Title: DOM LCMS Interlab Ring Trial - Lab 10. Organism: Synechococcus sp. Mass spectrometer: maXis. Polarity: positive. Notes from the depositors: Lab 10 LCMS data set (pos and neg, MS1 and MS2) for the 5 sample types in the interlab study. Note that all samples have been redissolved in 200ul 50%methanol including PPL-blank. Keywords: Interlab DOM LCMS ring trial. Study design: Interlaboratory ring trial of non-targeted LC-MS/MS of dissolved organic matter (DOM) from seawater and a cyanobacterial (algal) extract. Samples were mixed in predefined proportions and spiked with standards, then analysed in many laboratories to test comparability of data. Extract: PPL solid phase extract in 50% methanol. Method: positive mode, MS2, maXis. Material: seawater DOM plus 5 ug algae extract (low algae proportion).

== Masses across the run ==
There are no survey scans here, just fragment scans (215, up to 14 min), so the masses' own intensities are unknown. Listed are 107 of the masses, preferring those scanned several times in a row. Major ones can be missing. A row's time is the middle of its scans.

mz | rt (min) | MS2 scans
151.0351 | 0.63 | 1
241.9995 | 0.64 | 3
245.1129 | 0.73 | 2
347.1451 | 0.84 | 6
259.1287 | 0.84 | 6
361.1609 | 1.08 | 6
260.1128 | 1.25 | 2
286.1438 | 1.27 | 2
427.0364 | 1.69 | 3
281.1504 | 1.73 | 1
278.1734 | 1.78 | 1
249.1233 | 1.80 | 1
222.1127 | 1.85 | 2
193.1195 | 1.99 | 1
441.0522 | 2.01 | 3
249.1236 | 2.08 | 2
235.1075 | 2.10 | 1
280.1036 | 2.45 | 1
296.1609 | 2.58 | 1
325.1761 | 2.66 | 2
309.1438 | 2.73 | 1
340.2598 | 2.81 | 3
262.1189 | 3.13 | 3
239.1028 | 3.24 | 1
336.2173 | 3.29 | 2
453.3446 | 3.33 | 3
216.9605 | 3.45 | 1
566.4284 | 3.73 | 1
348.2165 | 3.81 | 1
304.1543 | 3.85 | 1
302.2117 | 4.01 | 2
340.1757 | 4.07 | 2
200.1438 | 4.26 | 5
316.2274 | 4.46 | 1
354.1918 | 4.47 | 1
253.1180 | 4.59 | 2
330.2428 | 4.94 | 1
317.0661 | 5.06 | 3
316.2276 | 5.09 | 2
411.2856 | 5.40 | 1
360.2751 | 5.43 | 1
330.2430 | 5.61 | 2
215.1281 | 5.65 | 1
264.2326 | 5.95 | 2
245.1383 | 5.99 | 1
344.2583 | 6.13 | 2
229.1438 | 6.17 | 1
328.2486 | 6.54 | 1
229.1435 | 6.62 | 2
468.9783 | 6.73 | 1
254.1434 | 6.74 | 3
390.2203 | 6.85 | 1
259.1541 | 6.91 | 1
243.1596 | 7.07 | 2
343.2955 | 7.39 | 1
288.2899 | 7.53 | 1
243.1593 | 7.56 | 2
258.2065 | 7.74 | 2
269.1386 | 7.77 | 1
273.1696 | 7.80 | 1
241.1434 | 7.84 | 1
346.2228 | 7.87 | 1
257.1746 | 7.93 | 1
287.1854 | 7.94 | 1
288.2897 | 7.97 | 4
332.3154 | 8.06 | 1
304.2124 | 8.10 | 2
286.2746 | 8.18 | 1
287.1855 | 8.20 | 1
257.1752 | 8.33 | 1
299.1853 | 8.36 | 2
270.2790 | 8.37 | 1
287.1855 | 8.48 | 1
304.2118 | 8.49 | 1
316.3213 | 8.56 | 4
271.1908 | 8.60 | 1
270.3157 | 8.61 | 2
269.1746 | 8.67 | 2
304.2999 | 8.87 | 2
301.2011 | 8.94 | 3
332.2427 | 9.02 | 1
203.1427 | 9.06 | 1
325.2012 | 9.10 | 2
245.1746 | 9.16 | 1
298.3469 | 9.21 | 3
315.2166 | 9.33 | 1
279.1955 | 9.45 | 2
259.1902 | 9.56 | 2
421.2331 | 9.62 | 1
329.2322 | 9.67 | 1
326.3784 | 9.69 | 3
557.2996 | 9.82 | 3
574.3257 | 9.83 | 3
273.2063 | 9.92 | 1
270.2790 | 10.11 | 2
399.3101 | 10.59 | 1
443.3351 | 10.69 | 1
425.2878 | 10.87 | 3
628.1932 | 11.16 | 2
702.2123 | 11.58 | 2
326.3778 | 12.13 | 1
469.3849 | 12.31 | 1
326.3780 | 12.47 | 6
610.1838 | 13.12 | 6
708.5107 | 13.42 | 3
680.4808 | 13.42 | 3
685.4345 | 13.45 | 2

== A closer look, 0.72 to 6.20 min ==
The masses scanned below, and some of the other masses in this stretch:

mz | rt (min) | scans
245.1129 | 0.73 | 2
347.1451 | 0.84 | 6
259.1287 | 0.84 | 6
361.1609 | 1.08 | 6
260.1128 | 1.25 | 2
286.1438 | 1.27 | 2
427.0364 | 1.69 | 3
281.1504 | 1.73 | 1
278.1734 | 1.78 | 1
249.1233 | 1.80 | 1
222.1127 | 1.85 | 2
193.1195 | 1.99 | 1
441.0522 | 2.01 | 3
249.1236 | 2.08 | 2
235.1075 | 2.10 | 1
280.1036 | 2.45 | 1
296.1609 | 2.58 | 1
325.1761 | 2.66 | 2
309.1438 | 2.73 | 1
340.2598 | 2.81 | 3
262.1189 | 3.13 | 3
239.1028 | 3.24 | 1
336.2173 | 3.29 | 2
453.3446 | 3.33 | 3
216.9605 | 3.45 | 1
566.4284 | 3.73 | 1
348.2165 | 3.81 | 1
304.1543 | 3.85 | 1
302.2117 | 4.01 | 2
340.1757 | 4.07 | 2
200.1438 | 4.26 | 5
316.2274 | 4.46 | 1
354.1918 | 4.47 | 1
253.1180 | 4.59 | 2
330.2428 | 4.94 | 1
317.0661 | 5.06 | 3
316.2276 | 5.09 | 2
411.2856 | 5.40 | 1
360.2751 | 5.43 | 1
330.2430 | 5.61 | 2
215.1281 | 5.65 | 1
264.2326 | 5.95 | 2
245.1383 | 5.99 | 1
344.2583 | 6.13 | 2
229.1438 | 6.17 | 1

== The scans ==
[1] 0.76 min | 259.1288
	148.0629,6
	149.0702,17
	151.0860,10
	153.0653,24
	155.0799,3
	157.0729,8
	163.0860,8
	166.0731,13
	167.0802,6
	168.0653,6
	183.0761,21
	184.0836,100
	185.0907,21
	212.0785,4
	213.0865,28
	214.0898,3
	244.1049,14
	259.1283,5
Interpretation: Ion C11H19N2O5+, likely [M+H]+ of C11H18N2O5; structure open.
Fragment ions:
  149.0702 C8H9N2O+
  151.0860 C8H11N2O+
  153.0653 C7H9N2O2+
  163.0860 C9H11N2O+
  166.0731 C8H10N2O2+•
  167.0802 C8H11N2O2+ (loss of C3H8O3)
  168.0653 C8H10NO3+ (loss of C3H9NO2)
  183.0761 C8H11N2O3+ (loss of C3H8O2)
  184.0836 C8H12N2O3+•
  185.0907 C8H13N2O3+ (loss of C3H6O2)
  213.0865 C9H13N2O4+ (loss of C2H6O)
  244.1049 C10H16N2O5+•
  259.1283 C11H19N2O5+ (precursor)

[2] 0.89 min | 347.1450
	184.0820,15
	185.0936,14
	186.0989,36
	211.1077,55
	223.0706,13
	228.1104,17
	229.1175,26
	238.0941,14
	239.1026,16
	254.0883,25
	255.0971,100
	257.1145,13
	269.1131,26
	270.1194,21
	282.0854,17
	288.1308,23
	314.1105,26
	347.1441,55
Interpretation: Ion C14H23N2O8+, likely [M+H]+ of C14H22N2O8; structure open. Likely class: Carboxylic acids and derivatives.
Fragment ions:
  211.1077 C10H15N2O3+
  228.1104 C10H16N2O4+•
  229.1175 C10H17N2O4+
  238.0941 C11H14N2O4+•
  239.1026 C11H15N2O4+
  254.0883 C11H14N2O5+•
  255.0971 C11H15N2O5+ (loss of C3H8O3)
  269.1131 C12H17N2O5+ (loss of C2H6O3)
  270.1194 C12H18N2O5+•
  288.1308 C12H20N2O6+•
  314.1105 C13H18N2O7+•
  347.1441 C14H23N2O8+ (precursor)

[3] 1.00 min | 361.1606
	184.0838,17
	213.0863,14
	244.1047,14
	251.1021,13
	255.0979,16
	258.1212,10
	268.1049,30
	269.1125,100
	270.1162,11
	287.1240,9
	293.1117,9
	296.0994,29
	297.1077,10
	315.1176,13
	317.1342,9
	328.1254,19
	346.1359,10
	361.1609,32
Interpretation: Ion C15H25N2O8+, likely [M+H]+ of C15H24N2O8; structure open. Likely class: Carboxylic acids and derivatives.
Fragment ions:
  184.0838 C8H12N2O3+•
  213.0863 C9H13N2O4+
  244.1047 C10H16N2O5+•
  251.1021 C12H15N2O4+
  255.0979 C11H15N2O5+
  268.1049 C12H16N2O5+•
  269.1125 C12H17N2O5+ (loss of C3H8O3)
  287.1240 C12H19N2O6+ (loss of C3H6O2)
  293.1117 C14H17N2O5+
  296.0994 C13H16N2O6+•
  297.1077 C13H17N2O6+
  315.1176 C13H19N2O7+ (loss of C2H6O)
  317.1342 C13H21N2O7+ (loss of C2H4O)
  328.1254 C14H20N2O7+•
  361.1609 C15H25N2O8+ (precursor)

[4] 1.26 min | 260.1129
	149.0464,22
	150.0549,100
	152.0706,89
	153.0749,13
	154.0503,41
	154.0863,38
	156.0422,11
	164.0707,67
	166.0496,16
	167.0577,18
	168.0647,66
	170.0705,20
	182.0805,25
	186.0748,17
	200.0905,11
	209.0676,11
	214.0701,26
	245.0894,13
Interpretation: [M+H]+ of C11H17NO6; a weak lead is COC(=O)CNC1=C(OC)C(=O)CC(O)(CO)C1 or something close to it.
Fragment ions:
  149.0464 C8H7NO2+•
  150.0549 C8H8NO2+
  152.0706 C8H10NO2+
  154.0503 C7H8NO3+
  154.0863 C8H12NO2+
  164.0707 C9H10NO2+
  166.0496 C8H8NO3+
  167.0577 C8H9NO3+•
  168.0647 C8H10NO3+ (loss of C3H8O3)
  182.0805 C9H12NO3+ (loss of C2H6O3)
  186.0748 C8H12NO4+ (loss of C3H6O2)
  200.0905 C9H14NO4+ (loss of C2H4O2)
  209.0676 C10H11NO4+•
  214.0701 C9H12NO5+ (loss of C2H6O)
  245.0894 C10H15NO6+•
Candidates for C11H17NO6 [M+H]+, with the chance of each:
  0.18 COC(=O)CNC1=C(OC)C(=O)CC(O)(CO)C1
  0.82 something else

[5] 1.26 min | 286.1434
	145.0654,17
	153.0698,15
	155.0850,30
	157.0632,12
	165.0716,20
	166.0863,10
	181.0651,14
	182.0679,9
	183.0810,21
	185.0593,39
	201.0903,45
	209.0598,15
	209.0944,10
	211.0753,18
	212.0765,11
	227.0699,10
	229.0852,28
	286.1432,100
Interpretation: Ion C17H20NO3+, likely [M+H]+ of C17H19NO3; structure open. Likely class: Morphinans.
Fragment ions:
  153.0698 C12H9+
  155.0850 C12H11+
  166.0863 C9H12NO2+
  181.0651 C13H9O+
  185.0593 C12H9O2+
  201.0903 C13H13O2+ (loss of C4H7NO)
  209.0598 C14H9O2+
  209.0944 C15H13O+ (loss of C2H7NO2)
  211.0753 C14H11O2+ (loss of C3H9NO)
  227.0699 C14H11O3+ (loss of C3H9N)
  229.0852 C14H13O3+ (loss of C3H7N)
  286.1432 C17H20NO3+ (precursor)

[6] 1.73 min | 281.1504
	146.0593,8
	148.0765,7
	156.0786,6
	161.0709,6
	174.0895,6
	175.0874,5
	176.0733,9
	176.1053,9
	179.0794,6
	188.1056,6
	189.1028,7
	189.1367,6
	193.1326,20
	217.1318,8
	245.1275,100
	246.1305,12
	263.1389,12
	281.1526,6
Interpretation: Precursor loses H2O to 263.1389, 2 H2O to 245.1275. Tentative formulas, best first: C14H21N2O4+ 0.25.

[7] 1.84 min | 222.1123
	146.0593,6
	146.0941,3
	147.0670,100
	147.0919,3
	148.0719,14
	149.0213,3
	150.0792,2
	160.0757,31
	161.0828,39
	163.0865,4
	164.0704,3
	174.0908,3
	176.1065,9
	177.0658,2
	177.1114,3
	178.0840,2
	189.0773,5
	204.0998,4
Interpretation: Ion C12H16NO3+, likely [M+H]+ of C12H15NO3; structure open.
Fragment ions:
  146.0593 C9H8NO+ (loss of C3H8O2)
  147.0670 C9H9NO+•
  160.0757 C10H10NO+ (loss of C2H6O2)
  161.0828 C10H11NO+•
  176.1065 C11H14NO+ (loss of CH2O2)

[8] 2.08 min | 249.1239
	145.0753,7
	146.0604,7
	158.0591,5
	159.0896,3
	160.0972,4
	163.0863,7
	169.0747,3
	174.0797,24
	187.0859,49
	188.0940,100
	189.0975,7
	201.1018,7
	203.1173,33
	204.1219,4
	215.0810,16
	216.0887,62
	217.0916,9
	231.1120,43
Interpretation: Ion C13H17N2O3+, likely [M+H]+ of C13H16N2O3; structure open.
Fragment ions:
  145.0753 C9H9N2+
  146.0604 C9H8NO+
  158.0591 C10H8NO+ (loss of C3H9NO2)
  163.0863 C9H11N2O+ (loss of C4H6O2)
  187.0859 C11H11N2O+ (loss of C2H6O2)
  188.0940 C11H12N2O+•
  201.1018 C12H13N2O+ (loss of CH4O2)
  203.1173 C12H15N2O+ (loss of CH2O2)
  215.0810 C12H11N2O2+
  216.0887 C12H12N2O2+•
  231.1120 C13H15N2O2+ (loss of H2O)
Candidates for C13H16N2O3 [M+H]+, with the chance of each:
  0.18 Cc1c(CO)c2c(n1C)C(=O)C=C(N(C)C)C2=O
  0.82 something else

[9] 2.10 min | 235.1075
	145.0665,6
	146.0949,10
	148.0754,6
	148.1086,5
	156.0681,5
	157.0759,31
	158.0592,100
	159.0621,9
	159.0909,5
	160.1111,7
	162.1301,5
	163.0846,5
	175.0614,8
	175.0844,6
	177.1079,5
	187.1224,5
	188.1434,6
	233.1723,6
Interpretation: The ion is C12H15N2O3+.
Fragment ions:
  148.0754 C9H10NO+ (loss of C3H5NO2)
  157.0759 C10H9N2+ (loss of C2H6O3)
  158.0592 C10H8NO+ (loss of C2H7NO2)
  159.0909 C10H11N2+ (loss of C2H4O3)
  160.1111 C11H14N+ (loss of CHNO3)

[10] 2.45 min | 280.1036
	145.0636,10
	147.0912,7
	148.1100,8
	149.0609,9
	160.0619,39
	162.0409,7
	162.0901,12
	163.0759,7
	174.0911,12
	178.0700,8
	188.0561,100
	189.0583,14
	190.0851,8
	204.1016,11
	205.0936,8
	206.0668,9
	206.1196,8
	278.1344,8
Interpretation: Ion formula probably C11H14N5O4+.
Fragment ions:
  147.0912 C9H11N2+
  160.0619 C7H6N5+
  162.0409 C6H4N5O+
  188.0561 C8H6N5O+ (loss of C3H8O3)
  206.0668 C8H8N5O2+ (loss of C3H6O2)

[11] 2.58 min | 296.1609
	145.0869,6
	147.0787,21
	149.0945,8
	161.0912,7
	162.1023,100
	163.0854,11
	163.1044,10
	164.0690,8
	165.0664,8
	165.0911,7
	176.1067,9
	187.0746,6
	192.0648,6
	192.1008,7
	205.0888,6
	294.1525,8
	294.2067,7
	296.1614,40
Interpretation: Fragments with one fitting formula: 165.0911 C10H13O2+, 161.0912 C6H13N2O3+. Tentative formulas, best first: C14H22N3O4+ 0.19.

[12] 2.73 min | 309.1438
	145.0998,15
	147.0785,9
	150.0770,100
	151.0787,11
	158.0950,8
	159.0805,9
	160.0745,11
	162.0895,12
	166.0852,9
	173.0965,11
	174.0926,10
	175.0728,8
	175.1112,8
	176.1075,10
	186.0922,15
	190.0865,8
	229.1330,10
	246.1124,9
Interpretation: Fragments with one fitting formula: 150.0770 C6H8N5+.

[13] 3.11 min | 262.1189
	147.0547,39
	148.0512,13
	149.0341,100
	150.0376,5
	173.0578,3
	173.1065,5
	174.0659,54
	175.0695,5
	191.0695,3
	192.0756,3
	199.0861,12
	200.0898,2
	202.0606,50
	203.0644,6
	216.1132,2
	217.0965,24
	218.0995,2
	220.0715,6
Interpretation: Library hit: Imazapyr; C13H15N3O3; [M+H]+; N1=C(c2ncccc2C(=O)O)NC(=O)C1(C)C(C)C.
Fragment ions:
  147.0547 C8H7N2O+
  148.0512 C9H8O2+•
  149.0341 C7H5N2O2+
  173.1065 C11H13N2+ (loss of C2H3NO3)
  174.0659 C9H8N3O+ (loss of C4H8O2)
  191.0695 C11H11O3+ (loss of C2H5N3)
  192.0756 C9H10N3O2+ (loss of C4H6O)
  199.0861 C12H11N2O+ (loss of CH5NO2)
  202.0606 C10H8N3O2+ (loss of C3H8O)
  216.1132 C12H14N3O+ (loss of CH2O2)
  217.0965 C12H13N2O2+ (loss of CH3NO)
  220.0715 C10H10N3O3+ (loss of C3H6)

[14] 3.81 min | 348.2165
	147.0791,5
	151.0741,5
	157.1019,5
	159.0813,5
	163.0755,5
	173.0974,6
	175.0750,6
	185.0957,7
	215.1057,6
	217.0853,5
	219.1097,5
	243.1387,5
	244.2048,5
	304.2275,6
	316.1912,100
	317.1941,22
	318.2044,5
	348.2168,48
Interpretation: Ion C20H30NO4+, likely [M+H]+ of C20H29NO4; structure open.
Fragment ions:
  147.0791 C10H11O+
  151.0741 C9H11O2+
  163.0755 C10H11O2+
  175.0750 C11H11O2+
  185.0957 C13H13O+
  215.1057 C14H15O2+
  217.0853 C13H13O3+
  244.2048 C17H26N+
  304.2275 C19H30NO2+ (loss of CO2)
  316.1912 C19H26NO3+ (loss of CH4O)
  318.2044 C19H28NO3+ (loss of CH2O)
  348.2168 C20H30NO4+ (precursor)

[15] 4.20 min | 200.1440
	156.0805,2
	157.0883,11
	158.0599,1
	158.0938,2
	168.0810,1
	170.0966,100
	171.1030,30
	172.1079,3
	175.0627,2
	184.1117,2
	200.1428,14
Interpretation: Ion C14H18N+, likely [M+H]+ of C14H17N; structure open. Likely class: Quinolines and derivatives.
Fragment ions:
  157.0883 C11H11N+•
  170.0966 C12H12N+ (loss of C2H6)
  171.1030 C12H13N+•
  200.1428 C14H18N+ (precursor)

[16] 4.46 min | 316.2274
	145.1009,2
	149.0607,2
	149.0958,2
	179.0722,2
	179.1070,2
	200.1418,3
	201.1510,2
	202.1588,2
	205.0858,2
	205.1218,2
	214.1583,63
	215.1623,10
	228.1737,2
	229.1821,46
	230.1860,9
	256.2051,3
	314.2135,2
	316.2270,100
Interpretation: The ion is C20H30NO2+.
Fragment ions:
  200.1418 C14H18N+
  214.1583 C15H20N+
  229.1821 C16H23N+•
  256.2051 C18H26N+ (loss of C2H4O2)
  316.2270 C20H30NO2+ (precursor)

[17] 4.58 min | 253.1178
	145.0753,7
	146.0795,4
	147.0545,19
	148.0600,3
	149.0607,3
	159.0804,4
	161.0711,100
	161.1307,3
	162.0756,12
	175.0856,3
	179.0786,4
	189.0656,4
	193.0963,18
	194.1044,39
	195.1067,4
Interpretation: Ion C12H17N2O4+, likely [M+H]+ of C12H16N2O4; structure open. Likely class: Benzene and substituted derivatives.
Fragment ions:
  145.0753 C9H9N2+
  147.0545 C8H7N2O+
  161.0711 C9H9N2O+ (loss of C3H8O3)
  189.0656 C10H9N2O2+
  193.0963 C10H13N2O2+ (loss of C2H4O2)
  194.1044 C10H14N2O2+•
Candidates for C12H16N2O4 [M+H]+, with the chance of each:
  0.05 COC(=O)Nc1cc(C)c(C)cc1NC(=O)OC
  0.05 COC(=O)Nc1cc(C)c(NC(=O)OC)cc1C (in silico)
  0.90 something else

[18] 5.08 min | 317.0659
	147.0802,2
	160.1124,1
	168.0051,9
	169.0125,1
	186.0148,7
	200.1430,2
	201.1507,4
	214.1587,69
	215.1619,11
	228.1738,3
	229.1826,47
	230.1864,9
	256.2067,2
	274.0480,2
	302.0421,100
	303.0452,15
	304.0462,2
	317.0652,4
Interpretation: The ion is C16H13O7+.

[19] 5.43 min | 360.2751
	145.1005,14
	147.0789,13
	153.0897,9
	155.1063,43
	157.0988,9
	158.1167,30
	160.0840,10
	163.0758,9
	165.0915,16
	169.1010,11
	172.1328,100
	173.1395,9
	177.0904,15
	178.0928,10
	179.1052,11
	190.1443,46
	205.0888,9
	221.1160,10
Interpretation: Ion formula probably C19H38NO5+.
Fragment ions:
  145.1005 C11H13+
  153.0897 C9H13O2+
  155.1063 C9H15O2+
  158.1167 C8H16NO2+
  163.0758 C10H11O2+
  169.1010 C13H13+
  172.1328 C9H18NO2+
  177.0904 C11H13O2+
  179.1052 C11H15O2+

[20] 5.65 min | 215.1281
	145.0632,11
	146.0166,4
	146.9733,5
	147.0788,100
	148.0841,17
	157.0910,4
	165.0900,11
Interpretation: Ion formula probably C11H19O4+. Another ion of the same compound would help confirm this. Much of the strong signal is not assigned to this ion.

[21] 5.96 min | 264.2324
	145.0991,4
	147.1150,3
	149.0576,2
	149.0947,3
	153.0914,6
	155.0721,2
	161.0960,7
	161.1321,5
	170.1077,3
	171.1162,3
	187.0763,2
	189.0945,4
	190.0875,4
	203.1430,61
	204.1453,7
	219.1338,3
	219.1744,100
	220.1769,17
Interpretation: Precursor loses C2H7N to 219.1744. Tentative formulas, best first: C17H30NO+ 0.11.

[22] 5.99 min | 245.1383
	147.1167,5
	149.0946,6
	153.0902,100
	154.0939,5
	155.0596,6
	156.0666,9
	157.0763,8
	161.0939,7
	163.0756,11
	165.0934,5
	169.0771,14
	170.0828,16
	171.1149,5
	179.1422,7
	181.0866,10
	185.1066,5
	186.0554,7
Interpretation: Ion C12H21O5+, likely [M+H]+ of C12H20O5; structure open.
Fragment ions:
  147.1167 C11H15+
  153.0902 C9H13O2+ (loss of C3H8O3)
  163.0756 C10H11O2+

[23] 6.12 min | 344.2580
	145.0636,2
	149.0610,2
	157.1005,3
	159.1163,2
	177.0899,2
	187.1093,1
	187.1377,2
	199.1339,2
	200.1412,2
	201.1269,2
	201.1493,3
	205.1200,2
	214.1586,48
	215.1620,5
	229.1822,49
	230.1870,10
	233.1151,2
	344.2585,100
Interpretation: The ion is C22H34NO2+.
Fragment ions:
  157.1005 C12H13+
  159.1163 C12H15+
  177.0899 C11H13O2+
  214.1586 C15H20N+
  229.1822 C16H23N+•
  344.2585 C22H34NO2+ (precursor)

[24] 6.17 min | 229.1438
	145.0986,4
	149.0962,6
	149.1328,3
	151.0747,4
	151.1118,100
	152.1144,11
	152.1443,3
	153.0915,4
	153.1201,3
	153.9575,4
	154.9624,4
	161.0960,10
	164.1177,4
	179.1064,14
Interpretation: Ion C12H21O4+, likely [M+H]+ of C12H20O4; structure open.
Fragment ions:
  149.0962 C10H13O+
  151.0747 C9H11O2+
  151.1118 C10H15O+ (loss of C2H6O3)
  153.0915 C9H13O2+ (loss of C3H8O2)
  161.0960 C11H13O+
  179.1064 C11H15O2+

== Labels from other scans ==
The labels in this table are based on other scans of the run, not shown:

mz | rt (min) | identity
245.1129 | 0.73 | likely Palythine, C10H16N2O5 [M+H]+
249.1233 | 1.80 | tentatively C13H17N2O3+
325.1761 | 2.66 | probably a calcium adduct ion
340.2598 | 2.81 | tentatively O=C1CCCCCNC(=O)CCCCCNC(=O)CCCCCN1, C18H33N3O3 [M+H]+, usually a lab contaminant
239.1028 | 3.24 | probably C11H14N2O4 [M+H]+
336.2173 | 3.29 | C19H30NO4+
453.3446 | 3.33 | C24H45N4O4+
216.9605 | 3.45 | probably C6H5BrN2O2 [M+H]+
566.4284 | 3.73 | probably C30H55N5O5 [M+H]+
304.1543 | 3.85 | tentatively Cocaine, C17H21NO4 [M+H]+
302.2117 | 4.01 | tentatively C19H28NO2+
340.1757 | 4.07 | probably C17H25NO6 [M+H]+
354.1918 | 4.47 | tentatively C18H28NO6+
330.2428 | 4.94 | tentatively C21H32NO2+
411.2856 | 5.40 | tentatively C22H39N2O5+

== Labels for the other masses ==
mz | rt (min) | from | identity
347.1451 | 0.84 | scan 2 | probably C14H22N2O8 [M+H]+
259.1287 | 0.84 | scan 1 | probably C11H18N2O5 [M+H]+
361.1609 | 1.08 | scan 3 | probably C15H24N2O8 [M+H]+
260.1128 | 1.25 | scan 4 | tentatively COC(=O)CNC1=C(OC)C(=O)CC(O)(CO)C1 or an isomer, C11H17NO6 [M+H]+
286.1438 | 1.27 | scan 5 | probably C17H19NO3 [M+H]+
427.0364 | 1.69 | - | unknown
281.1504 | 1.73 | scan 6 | unknown
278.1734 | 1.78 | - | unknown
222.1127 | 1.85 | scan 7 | probably C12H15NO3 [M+H]+
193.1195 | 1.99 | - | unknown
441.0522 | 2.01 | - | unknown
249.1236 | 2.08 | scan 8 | probably C13H16N2O3 [M+H]+
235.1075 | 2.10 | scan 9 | C12H15N2O3+
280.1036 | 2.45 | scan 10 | tentatively C11H14N5O4+
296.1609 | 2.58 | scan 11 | unknown
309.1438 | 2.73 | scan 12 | unknown
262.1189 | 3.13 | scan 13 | putatively Imazapyr, C13H15N3O3 [M+H]+
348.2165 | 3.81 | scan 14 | probably C20H29NO4 [M+H]+
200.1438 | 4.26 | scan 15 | probably C14H17N [M+H]+
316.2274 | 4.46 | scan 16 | C20H30NO2+
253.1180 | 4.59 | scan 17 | probably C12H16N2O4 [M+H]+
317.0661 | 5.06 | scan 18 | probably C16H13O7+
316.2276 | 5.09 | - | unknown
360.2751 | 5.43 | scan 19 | tentatively C19H38NO5+
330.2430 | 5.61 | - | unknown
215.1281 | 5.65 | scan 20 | tentatively C11H19O4+ (the spectrum may be mixed)
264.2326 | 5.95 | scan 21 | unknown
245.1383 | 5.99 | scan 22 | probably C12H20O5 [M+H]+
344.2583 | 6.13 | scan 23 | C22H34NO2+
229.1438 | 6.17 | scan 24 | probably C12H20O4 [M+H]+